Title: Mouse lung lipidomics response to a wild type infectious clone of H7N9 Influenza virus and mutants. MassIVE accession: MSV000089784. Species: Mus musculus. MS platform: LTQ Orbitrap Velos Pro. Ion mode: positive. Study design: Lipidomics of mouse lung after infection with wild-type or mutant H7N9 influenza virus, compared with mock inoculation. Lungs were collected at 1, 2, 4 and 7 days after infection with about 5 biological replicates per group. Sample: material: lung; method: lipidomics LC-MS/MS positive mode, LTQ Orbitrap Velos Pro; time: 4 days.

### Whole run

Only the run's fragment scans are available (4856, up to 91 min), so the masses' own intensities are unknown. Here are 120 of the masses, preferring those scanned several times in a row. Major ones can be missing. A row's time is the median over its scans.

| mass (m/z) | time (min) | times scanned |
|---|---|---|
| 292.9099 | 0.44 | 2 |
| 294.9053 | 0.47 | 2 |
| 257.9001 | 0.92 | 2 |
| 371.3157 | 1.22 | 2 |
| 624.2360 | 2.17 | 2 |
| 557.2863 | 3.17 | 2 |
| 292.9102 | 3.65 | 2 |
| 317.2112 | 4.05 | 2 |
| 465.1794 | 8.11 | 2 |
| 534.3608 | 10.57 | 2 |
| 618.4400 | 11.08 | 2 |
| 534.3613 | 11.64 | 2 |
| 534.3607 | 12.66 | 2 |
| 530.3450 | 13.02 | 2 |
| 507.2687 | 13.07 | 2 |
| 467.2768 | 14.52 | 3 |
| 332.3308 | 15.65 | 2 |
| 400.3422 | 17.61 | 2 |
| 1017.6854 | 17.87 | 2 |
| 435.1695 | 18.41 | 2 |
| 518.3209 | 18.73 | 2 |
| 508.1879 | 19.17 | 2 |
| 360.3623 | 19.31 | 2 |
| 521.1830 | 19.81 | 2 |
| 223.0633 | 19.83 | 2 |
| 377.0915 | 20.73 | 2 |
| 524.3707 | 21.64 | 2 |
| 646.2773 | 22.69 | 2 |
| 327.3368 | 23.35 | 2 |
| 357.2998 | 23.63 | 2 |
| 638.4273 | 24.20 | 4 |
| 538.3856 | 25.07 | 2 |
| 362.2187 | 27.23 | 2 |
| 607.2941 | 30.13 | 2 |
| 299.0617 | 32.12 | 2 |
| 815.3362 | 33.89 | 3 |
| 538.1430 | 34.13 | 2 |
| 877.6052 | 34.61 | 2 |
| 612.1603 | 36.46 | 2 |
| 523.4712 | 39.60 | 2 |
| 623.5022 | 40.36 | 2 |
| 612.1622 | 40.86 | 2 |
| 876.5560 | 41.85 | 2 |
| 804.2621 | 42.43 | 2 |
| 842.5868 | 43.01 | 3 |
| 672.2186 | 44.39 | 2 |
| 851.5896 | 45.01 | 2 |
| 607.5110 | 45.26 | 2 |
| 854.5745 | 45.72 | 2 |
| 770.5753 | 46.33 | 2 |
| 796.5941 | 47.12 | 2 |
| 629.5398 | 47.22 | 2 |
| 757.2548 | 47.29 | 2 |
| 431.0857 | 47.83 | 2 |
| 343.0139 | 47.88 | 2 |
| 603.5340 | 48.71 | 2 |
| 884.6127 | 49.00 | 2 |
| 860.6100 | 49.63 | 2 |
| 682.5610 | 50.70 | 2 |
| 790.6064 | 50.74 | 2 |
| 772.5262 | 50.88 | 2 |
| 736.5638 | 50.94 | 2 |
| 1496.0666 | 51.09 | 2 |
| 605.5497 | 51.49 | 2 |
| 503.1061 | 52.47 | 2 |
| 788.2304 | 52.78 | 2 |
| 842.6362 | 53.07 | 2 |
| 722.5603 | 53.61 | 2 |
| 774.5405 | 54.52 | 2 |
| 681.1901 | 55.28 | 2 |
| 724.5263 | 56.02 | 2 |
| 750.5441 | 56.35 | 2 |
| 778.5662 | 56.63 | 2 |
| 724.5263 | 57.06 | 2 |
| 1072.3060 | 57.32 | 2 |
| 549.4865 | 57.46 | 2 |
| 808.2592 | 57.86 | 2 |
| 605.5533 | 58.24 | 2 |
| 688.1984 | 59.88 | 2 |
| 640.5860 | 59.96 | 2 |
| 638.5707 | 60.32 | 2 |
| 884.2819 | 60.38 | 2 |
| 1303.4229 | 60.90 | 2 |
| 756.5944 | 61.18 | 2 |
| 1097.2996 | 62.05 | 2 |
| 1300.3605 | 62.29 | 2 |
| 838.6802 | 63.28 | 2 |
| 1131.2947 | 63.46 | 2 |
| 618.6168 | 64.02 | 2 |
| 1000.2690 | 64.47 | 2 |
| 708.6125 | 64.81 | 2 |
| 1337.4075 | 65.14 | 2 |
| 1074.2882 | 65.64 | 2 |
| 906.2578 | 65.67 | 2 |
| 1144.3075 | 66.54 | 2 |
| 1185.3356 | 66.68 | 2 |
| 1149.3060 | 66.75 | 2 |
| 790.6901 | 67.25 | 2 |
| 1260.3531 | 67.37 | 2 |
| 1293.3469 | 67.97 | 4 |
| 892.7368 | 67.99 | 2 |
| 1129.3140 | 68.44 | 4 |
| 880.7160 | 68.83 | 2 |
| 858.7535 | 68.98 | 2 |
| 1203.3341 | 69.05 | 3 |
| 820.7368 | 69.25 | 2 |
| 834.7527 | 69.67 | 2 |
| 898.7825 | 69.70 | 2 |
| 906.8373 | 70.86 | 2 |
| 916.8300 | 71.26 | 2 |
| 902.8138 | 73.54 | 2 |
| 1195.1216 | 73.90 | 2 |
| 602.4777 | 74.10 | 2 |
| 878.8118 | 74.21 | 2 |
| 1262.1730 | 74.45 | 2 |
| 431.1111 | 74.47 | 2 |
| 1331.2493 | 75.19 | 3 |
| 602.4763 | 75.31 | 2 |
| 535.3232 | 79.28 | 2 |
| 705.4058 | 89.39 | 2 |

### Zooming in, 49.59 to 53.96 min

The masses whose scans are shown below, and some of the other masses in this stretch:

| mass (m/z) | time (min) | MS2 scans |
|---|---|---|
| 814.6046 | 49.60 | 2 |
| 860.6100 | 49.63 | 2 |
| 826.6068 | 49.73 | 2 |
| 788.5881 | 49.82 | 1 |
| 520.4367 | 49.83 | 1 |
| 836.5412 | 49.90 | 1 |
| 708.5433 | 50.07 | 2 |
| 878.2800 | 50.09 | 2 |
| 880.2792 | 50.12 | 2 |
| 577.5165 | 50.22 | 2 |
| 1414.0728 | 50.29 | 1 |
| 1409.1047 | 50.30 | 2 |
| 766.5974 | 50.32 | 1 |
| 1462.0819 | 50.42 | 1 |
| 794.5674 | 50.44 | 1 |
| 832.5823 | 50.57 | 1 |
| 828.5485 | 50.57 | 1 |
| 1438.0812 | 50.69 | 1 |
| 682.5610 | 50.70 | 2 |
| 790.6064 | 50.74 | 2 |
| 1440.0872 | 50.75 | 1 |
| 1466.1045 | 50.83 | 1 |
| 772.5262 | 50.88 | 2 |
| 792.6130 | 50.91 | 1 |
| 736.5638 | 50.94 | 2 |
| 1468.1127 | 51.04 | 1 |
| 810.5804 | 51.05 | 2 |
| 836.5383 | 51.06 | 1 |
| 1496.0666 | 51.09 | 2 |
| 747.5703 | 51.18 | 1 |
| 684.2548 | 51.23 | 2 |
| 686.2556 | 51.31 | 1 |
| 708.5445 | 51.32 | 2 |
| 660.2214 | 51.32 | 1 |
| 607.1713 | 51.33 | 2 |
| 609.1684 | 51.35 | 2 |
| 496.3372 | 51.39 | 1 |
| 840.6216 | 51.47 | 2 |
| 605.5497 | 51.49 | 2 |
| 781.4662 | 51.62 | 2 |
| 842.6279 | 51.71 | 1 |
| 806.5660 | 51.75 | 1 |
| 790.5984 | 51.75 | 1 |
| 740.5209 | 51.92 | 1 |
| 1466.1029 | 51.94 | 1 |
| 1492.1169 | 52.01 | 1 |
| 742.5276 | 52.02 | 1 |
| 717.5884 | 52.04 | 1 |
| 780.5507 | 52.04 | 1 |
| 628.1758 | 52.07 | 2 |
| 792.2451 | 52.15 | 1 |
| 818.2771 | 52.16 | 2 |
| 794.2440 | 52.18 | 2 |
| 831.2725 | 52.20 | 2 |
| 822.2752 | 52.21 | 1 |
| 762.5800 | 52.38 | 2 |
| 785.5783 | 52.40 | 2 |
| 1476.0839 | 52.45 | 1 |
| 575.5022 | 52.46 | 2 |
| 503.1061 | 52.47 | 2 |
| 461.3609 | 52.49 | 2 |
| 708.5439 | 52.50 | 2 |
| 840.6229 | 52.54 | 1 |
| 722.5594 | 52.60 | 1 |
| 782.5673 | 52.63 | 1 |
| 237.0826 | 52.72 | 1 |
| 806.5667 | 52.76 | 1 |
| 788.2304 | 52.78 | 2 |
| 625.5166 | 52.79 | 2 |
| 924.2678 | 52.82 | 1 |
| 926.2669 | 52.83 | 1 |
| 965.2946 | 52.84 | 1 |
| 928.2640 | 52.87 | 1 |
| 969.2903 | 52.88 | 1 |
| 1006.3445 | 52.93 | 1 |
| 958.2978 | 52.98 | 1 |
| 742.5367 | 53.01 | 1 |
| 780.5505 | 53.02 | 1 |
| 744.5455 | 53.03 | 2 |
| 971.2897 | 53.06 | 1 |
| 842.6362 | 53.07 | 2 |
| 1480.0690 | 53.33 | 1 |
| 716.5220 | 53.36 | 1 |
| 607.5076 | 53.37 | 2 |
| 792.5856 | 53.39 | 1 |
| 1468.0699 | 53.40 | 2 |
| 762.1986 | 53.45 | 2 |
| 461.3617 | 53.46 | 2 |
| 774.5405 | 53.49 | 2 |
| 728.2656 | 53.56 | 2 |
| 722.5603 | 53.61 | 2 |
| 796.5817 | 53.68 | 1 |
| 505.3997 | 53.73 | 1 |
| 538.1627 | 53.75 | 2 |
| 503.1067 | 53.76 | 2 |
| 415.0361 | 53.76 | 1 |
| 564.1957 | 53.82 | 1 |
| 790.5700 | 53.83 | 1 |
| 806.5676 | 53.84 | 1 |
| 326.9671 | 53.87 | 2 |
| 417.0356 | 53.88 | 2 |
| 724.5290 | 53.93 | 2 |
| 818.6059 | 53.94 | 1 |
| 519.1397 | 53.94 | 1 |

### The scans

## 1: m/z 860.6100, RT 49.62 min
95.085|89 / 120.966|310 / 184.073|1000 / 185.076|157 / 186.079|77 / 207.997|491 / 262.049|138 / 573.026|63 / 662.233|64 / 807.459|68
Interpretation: phosphatidylcholine; PC 42:7; C50H86NO8P; [M+H]+.
Annotated peaks:
- 95.085 C7H11+
- 184.073 C5H15NO4P+

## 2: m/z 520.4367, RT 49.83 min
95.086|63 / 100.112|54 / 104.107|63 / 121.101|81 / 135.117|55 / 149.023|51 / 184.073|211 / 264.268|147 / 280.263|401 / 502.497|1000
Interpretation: Fragments with one fitting formula: 135.117 C10H15+, 121.101 C9H13+, 104.107 C5H14NO+, 100.112 C6H14N+, 95.086 C7H11+. No formula scored well. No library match.

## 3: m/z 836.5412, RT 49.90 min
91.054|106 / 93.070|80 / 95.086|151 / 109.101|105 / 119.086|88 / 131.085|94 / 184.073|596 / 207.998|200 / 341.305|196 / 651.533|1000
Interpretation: Level 3: PS 40:6 | C46H78NO10P | [M+H]+.
Annotated peaks:
- 91.054 C7H7+
- 93.070 C7H9+
- 95.086 C7H11+
- 109.101 C8H13+
- 119.086 C9H11+
- 131.085 C10H11+
- 341.305 C21H41O3+

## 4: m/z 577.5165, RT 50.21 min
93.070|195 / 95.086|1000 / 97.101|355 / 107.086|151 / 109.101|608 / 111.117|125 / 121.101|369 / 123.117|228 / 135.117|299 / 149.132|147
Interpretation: Composition C37H69O4+; not identified further. Confidence 1.00. Likely class: Glycerolipids.
Annotated peaks:
- 93.070 C7H9+
- 95.086 C7H11+
- 97.101 C7H13+
- 107.086 C8H11+
- 109.101 C8H13+
- 111.117 C8H15+
- 121.101 C9H13+
- 123.117 C9H15+
- 135.117 C10H15+
- 149.132 C11H17+

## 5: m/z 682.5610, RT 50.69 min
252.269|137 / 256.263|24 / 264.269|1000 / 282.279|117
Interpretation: C40H76NO7+; most likely C40H77NO8 as [M+H-H2O]+. No structure assigned. Confidence 0.99. Likely class: Sphingolipids.
Annotated peaks:
- 252.269 C17H34N+
- 264.269 C18H34N+
- 282.279 C18H36NO+

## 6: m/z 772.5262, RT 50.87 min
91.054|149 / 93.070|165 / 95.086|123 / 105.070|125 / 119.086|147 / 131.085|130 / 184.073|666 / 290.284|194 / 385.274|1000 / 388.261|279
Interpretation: Composition C45H75NO7P+; not identified further. Confidence 0.99. Likely class: Glycerophospholipids.
Annotated peaks:
- 91.054 C7H7+
- 93.070 C7H9+
- 95.086 C7H11+
- 105.070 C8H9+
- 119.086 C9H11+
- 131.085 C10H11+
- 184.073 C5H15NO4P+
- 290.284 C20H36N+
- 385.274 C25H37O3+
- 388.261 C20H39NO4P+

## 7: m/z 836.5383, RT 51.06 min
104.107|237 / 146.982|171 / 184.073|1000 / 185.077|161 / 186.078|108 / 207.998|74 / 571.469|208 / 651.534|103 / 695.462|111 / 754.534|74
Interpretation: Tentative composition C46H79NO10P+. A better scan would help confirm this. Confidence 0.53.
Annotated peaks:
- 104.107 C5H14NO+
- 184.073 C5H15NO4P+
- 695.462 C39H68O8P+

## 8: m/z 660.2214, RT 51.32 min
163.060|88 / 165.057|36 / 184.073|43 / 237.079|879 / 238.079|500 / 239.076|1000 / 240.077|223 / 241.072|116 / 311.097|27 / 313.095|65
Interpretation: Candidate ion formulas, none certain: C31H38N3O11S+, score 0.13. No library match.

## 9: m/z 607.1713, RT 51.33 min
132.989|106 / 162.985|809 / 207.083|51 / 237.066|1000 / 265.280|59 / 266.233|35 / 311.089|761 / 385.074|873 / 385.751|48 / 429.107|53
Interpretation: No formula scored well. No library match.

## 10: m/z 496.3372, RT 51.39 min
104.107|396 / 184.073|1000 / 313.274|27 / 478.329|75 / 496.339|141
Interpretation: lysophosphatidylcholine; LPC 16:0; C24H50NO7P; [M+H]+.
Annotated peaks:
- 104.107 C5H14NO+
- 184.073 C5H15NO4P+
- 478.329 C24H49NO6P+ (loss of H2O)
- 496.339 C24H51NO7P+ (precursor)

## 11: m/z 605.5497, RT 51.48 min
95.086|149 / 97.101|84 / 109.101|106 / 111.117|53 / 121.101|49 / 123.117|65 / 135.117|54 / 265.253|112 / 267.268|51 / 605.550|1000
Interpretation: C39H73O4+; most likely C39H74O5 as [M+H-H2O]+. No structure assigned. Confidence 0.95. Likely class: Glycerolipids.
Annotated peaks:
- 95.086 C7H11+
- 97.101 C7H13+
- 109.101 C8H13+
- 111.117 C8H15+
- 121.101 C9H13+
- 123.117 C9H15+
- 135.117 C10H15+
- 265.253 C18H33O+
- 267.268 C18H35O+
- 605.550 C39H73O4+ (precursor)

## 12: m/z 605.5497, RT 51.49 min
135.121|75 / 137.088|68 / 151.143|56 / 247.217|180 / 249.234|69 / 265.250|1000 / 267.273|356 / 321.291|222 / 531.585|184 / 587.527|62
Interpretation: Tentative composition C39H73O4+.

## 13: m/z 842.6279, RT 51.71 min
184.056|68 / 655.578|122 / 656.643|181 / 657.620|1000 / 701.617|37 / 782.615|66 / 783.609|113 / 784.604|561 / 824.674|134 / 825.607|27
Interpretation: A weak lead: PS 41:1, C47H90NO10P, [M+H-H2O]+. A better scan would help confirm this. Confidence 0.58.
Annotated peaks:
- 655.578 C40H80O4P+
- 657.620 C44H81O3+

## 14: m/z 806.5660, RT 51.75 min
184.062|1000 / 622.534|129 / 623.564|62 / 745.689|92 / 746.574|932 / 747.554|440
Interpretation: Tentative composition C46H81NO8P+.

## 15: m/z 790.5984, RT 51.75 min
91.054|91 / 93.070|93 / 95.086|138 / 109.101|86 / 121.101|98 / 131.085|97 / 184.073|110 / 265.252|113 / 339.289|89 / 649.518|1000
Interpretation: Fragments with one fitting formula: 131.085 C10H11+, 121.101 C9H13+, 109.101 C8H13+, 95.086 C7H11+, 93.070 C7H9+, 91.054 C7H7+. No formula scored well. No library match.

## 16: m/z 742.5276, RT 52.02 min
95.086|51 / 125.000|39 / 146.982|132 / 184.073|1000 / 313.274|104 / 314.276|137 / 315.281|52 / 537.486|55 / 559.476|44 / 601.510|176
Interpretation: Losses from the precursor: C2H8NO4P to 601.510. Fragments with one fitting formula: 95.086 C7H11+. No formula scored well. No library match.

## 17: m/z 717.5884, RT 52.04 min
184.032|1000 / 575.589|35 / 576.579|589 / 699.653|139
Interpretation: Tentative composition C40H82N2O6P+. A better scan would help confirm this.

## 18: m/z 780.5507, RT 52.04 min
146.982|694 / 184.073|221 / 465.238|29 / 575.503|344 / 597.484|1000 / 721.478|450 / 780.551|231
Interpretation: C42H80NNaO8P+; most likely C42H80NO8P as [M+Na]+. No structure assigned. Confidence 0.83. Likely class: Glycerophospholipids.
Annotated peaks:
- 146.982 C2H5NaO4P+
- 721.478 C39H71NaO8P+ (loss of C3H9N)
- 780.551 C42H80NNaO8P+ (precursor)

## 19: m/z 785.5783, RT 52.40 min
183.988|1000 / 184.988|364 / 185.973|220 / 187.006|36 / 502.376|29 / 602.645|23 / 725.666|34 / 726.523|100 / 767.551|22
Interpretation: Tentative composition C43H82N2O8P+.

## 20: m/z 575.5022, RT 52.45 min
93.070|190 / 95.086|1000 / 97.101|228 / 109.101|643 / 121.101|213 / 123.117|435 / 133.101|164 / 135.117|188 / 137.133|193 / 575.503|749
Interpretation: Tentative composition C37H67O4+. Confidence 0.56.
Annotated peaks:
- 93.070 C7H9+
- 95.086 C7H11+
- 97.101 C7H13+
- 109.101 C8H13+
- 121.101 C9H13+
- 123.117 C9H15+
- 133.101 C10H13+
- 135.117 C10H15+
- 137.133 C10H17+
- 575.503 C37H67O4+ (precursor)

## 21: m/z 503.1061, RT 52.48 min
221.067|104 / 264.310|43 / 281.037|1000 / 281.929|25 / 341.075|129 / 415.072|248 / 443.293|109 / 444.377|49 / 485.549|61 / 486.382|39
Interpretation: Likely siloxane background ion. A better scan would help confirm this. Confidence 0.93.

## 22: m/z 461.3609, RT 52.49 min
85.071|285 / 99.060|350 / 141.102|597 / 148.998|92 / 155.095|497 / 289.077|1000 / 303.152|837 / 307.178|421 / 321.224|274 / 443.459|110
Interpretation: Tentative composition C29H49O4+. A better scan would help confirm this. Much of the strong signal is not assigned to this ion.

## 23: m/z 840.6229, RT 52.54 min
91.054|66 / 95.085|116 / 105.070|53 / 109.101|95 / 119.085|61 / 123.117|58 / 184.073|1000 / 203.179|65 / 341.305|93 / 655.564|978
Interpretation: Fragments with one fitting formula: 123.117 C9H15+, 119.085 C9H11+, 109.101 C8H13+, 105.070 C8H9+, 95.085 C7H11+, 91.054 C7H7+. No formula scored well. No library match.

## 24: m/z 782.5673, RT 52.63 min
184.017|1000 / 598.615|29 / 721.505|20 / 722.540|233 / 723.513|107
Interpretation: Tentative composition C44H81NO8P+. A better scan would help confirm this.

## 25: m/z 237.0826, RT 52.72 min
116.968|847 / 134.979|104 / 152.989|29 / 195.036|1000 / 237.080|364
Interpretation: Likely inorganic or metal-containing ion. Confidence 0.93.

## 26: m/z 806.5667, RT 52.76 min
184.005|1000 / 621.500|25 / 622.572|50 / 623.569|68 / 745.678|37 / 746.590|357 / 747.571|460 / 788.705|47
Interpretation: Tentative composition C46H81NO8P+. A better scan would help confirm this.

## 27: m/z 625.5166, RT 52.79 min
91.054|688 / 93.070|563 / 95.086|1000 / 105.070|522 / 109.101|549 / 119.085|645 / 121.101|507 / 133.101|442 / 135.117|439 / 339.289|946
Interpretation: Composition C41H69O4+; not identified further. Confidence 0.98. Likely class: Glycerolipids.
Annotated peaks:
- 91.054 C7H7+
- 93.070 C7H9+
- 95.086 C7H11+
- 105.070 C8H9+
- 109.101 C8H13+
- 119.085 C9H11+
- 121.101 C9H13+
- 133.101 C10H13+
- 135.117 C10H15+
- 339.289 C21H39O3+

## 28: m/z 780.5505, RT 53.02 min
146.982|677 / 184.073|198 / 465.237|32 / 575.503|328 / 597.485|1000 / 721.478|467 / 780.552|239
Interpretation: C42H80NNaO8P+; most likely C42H80NO8P as [M+Na]+. No structure assigned. Confidence 0.83. Likely class: Glycerophospholipids.
Annotated peaks:
- 146.982 C2H5NaO4P+
- 721.478 C39H71NaO8P+ (loss of C3H9N)
- 780.552 C42H80NNaO8P+ (precursor)

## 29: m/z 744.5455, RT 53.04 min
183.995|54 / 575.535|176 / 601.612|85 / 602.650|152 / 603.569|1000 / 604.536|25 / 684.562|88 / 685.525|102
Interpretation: Tentative composition C41H77NO8P+. What was isolated is the M+2 isotope of that ion. Confidence 0.74.

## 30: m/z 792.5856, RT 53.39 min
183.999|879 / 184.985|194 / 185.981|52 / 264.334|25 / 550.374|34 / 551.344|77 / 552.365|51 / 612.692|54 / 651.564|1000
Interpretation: Tentative composition C46H83NO7P+. A better scan would help confirm this. Confidence 0.67.
Annotated peaks:
- 184.985 C3H6O7P+

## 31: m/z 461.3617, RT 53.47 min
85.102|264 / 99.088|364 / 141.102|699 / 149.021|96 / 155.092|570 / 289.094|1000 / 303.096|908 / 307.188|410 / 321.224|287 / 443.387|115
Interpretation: Tentative composition C29H49O4+. A better scan would help confirm this. Much of the strong signal is not assigned to this ion.

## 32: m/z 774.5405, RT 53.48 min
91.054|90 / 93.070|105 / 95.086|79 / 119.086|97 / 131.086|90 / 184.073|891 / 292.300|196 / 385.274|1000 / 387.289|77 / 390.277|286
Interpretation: Composition C45H77NO7P+; not identified further. Confidence 1.00. Likely class: Glycerophospholipids.
Annotated peaks:
- 91.054 C7H7+
- 93.070 C7H9+
- 95.086 C7H11+
- 119.086 C9H11+
- 131.086 C10H11+
- 184.073 C5H15NO4P+
- 292.300 C20H38N+
- 385.274 C25H37O3+
- 387.289 C25H39O3+
- 390.277 C20H41NO4P+

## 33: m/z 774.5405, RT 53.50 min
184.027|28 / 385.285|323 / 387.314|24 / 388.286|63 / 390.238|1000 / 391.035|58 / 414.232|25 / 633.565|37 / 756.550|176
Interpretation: Composition C45H77NO7P+; not identified further. A better scan would help confirm this.

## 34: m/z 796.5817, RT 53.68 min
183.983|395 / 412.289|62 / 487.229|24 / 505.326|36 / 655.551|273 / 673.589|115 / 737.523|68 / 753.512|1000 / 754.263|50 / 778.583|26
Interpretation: Tentative composition C45H83NO8P+. A better scan would help confirm this. Much of the strong signal is not assigned to this ion.

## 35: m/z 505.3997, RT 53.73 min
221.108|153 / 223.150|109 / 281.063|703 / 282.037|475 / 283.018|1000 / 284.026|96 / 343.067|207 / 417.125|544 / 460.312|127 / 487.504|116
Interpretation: Tentative composition C30H53N2O4+. A better scan would help confirm this. Much of the strong signal is not assigned to this ion.

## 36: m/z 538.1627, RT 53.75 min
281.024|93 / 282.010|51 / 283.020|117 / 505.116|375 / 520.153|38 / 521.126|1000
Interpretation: Ion C26H23F3N7OS+; neutral C26H22F3N7OS, RDBE 18; structure open.
Annotated peaks:
- 505.116 C26H18F3N5OS+•

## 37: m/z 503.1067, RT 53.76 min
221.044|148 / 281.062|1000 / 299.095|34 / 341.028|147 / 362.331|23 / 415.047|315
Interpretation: Likely siloxane background ion. A better scan would help confirm this. Confidence 0.93.

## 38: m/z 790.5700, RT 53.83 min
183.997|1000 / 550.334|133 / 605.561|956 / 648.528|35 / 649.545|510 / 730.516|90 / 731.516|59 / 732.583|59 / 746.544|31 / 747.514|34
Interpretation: Tentative composition C46H81NO7P+.

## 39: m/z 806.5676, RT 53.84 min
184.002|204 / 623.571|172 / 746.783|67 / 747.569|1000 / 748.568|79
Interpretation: C46H81NO8P+; most likely C46H80NO8P as [M+H]+. No structure assigned. Confidence 0.85. Likely class: Glycerophospholipids.
Annotated peaks:
- 747.569 C45H80O6P+ (loss of CHNO2)

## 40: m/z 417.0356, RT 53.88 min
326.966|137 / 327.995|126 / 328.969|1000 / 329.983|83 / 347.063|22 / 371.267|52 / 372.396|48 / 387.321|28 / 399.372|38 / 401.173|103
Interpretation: Tentative composition C23H14O4PS+. A better scan would help confirm this. Much of the strong signal is not assigned to this ion.

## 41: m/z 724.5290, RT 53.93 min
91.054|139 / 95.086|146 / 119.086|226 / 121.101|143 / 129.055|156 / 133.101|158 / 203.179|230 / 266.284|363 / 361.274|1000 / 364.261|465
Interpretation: Composition C41H75NO7P+; not identified further. Confidence 1.00. Likely class: Glycerophospholipids.
Annotated peaks:
- 91.054 C7H7+
- 95.086 C7H11+
- 119.086 C9H11+
- 121.101 C9H13+
- 129.055 C6H9O3+
- 133.101 C10H13+
- 203.179 C15H23+
- 266.284 C18H36N+
- 361.274 C23H37O3+
- 364.261 C18H39NO4P+

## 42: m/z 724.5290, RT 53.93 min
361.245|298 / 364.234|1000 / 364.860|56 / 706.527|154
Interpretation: Composition C41H75NO7P+; not identified further. A better scan would help confirm this.

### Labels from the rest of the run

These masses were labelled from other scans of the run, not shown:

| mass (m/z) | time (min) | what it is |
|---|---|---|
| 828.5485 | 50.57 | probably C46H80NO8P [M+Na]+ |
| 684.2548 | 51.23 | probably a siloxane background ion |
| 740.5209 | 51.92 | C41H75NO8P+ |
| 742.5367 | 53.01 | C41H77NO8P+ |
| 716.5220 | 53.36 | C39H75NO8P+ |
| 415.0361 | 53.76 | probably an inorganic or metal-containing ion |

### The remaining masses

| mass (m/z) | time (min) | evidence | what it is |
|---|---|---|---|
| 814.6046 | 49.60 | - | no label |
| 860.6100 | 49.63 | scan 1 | PC 42:7, C50H86NO8P [M+H]+ |
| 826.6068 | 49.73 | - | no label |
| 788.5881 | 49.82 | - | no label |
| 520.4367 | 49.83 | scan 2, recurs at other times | no label (perhaps background, or a peak's tail) |
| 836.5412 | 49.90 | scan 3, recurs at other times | PS 40:6, C46H78NO10P [M+H]+ (perhaps background, or a peak's tail) |
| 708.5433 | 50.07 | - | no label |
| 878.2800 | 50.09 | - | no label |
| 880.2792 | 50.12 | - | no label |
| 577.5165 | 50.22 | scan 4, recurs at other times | C37H69O4+ (perhaps background, or a peak's tail) |
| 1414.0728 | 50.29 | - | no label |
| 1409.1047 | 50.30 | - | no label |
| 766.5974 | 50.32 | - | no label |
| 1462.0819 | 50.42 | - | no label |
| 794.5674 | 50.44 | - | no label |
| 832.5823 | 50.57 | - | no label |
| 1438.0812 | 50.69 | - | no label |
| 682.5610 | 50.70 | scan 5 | probably C40H77NO8 [M+H-H2O]+ |
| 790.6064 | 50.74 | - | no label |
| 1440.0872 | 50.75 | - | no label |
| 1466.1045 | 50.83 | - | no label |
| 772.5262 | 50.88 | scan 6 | C45H75NO7P+ |
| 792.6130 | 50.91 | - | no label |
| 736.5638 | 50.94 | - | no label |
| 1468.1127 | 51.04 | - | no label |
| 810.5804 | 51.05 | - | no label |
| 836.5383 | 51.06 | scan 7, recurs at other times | tentatively C46H79NO10P+ (perhaps background, or a peak's tail) |
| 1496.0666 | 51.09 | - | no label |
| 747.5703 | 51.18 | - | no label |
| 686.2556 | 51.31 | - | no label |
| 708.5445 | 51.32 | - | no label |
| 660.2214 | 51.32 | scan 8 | no label |
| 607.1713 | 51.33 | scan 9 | no label |
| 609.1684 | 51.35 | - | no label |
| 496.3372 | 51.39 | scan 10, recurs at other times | LPC 16:0, C24H50NO7P [M+H]+ (perhaps background, or a peak's tail) |
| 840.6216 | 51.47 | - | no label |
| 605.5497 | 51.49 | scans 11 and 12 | probably C39H74O5 [M+H-H2O]+ |
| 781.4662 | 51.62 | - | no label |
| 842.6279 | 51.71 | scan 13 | tentatively PS 41:1, C47H90NO10P [M+H-H2O]+ |
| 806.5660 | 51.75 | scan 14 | tentatively C46H81NO8P+ |
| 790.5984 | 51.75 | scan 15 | no label |
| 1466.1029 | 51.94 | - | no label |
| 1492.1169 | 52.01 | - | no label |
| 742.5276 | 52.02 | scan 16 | no label |
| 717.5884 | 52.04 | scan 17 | tentatively C40H82N2O6P+ |
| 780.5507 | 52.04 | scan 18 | probably C42H80NO8P [M+Na]+ |
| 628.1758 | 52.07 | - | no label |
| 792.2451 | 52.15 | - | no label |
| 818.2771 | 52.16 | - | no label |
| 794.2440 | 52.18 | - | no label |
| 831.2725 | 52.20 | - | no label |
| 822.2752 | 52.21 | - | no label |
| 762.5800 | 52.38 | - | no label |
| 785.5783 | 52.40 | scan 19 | tentatively C43H82N2O8P+ |
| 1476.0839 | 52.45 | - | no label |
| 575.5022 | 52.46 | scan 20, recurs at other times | tentatively C37H67O4+ (perhaps background, or a peak's tail) |
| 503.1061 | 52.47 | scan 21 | probably a siloxane background ion |
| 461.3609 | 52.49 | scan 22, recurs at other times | tentatively C29H49O4+ (the spectrum may be mixed) (perhaps background, or a peak's tail) |
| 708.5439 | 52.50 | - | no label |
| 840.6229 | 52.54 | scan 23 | no label |
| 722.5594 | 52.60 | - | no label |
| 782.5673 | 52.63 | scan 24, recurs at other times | tentatively C44H81NO8P+ (perhaps background, or a peak's tail) |
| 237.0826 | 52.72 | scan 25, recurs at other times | probably an inorganic or metal-containing ion (perhaps background, or a peak's tail) |
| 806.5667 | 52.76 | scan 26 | tentatively C46H81NO8P+ |
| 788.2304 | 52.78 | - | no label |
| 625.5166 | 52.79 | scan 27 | C41H69O4+ |
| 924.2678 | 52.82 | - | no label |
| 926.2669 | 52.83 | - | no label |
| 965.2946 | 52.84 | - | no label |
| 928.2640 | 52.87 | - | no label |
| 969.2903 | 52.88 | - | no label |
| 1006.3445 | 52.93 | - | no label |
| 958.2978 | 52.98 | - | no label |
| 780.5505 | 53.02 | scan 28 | probably C42H80NO8P [M+Na]+ |
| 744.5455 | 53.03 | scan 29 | perhaps an isotope peak of C41H77NO8P+ |
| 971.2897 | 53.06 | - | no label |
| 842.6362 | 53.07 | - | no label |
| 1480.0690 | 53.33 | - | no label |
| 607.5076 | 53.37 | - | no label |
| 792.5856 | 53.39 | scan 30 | tentatively C46H83NO7P+ |
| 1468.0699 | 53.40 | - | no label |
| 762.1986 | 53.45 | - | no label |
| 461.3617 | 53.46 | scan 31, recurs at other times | tentatively C29H49O4+ (the spectrum may be mixed) (perhaps background, or a peak's tail) |
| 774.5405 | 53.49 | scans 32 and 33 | C45H77NO7P+ |
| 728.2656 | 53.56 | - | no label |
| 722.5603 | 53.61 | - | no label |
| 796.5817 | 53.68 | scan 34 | tentatively C45H83NO8P+ (the spectrum may be mixed) |
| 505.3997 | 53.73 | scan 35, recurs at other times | tentatively C30H53N2O4+ (the spectrum may be mixed) (perhaps background, or a peak's tail) |
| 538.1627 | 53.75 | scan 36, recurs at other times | C26H23F3N7OS+ (perhaps background, or a peak's tail) |
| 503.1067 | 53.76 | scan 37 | probably a siloxane background ion |
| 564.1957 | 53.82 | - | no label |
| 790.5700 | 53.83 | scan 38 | tentatively C46H81NO7P+ |
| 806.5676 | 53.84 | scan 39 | probably C46H80NO8P [M+H]+ |
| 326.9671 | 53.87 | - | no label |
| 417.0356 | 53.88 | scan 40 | tentatively C23H14O4PS+ (the spectrum may be mixed) |
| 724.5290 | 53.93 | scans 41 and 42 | C41H75NO7P+ |
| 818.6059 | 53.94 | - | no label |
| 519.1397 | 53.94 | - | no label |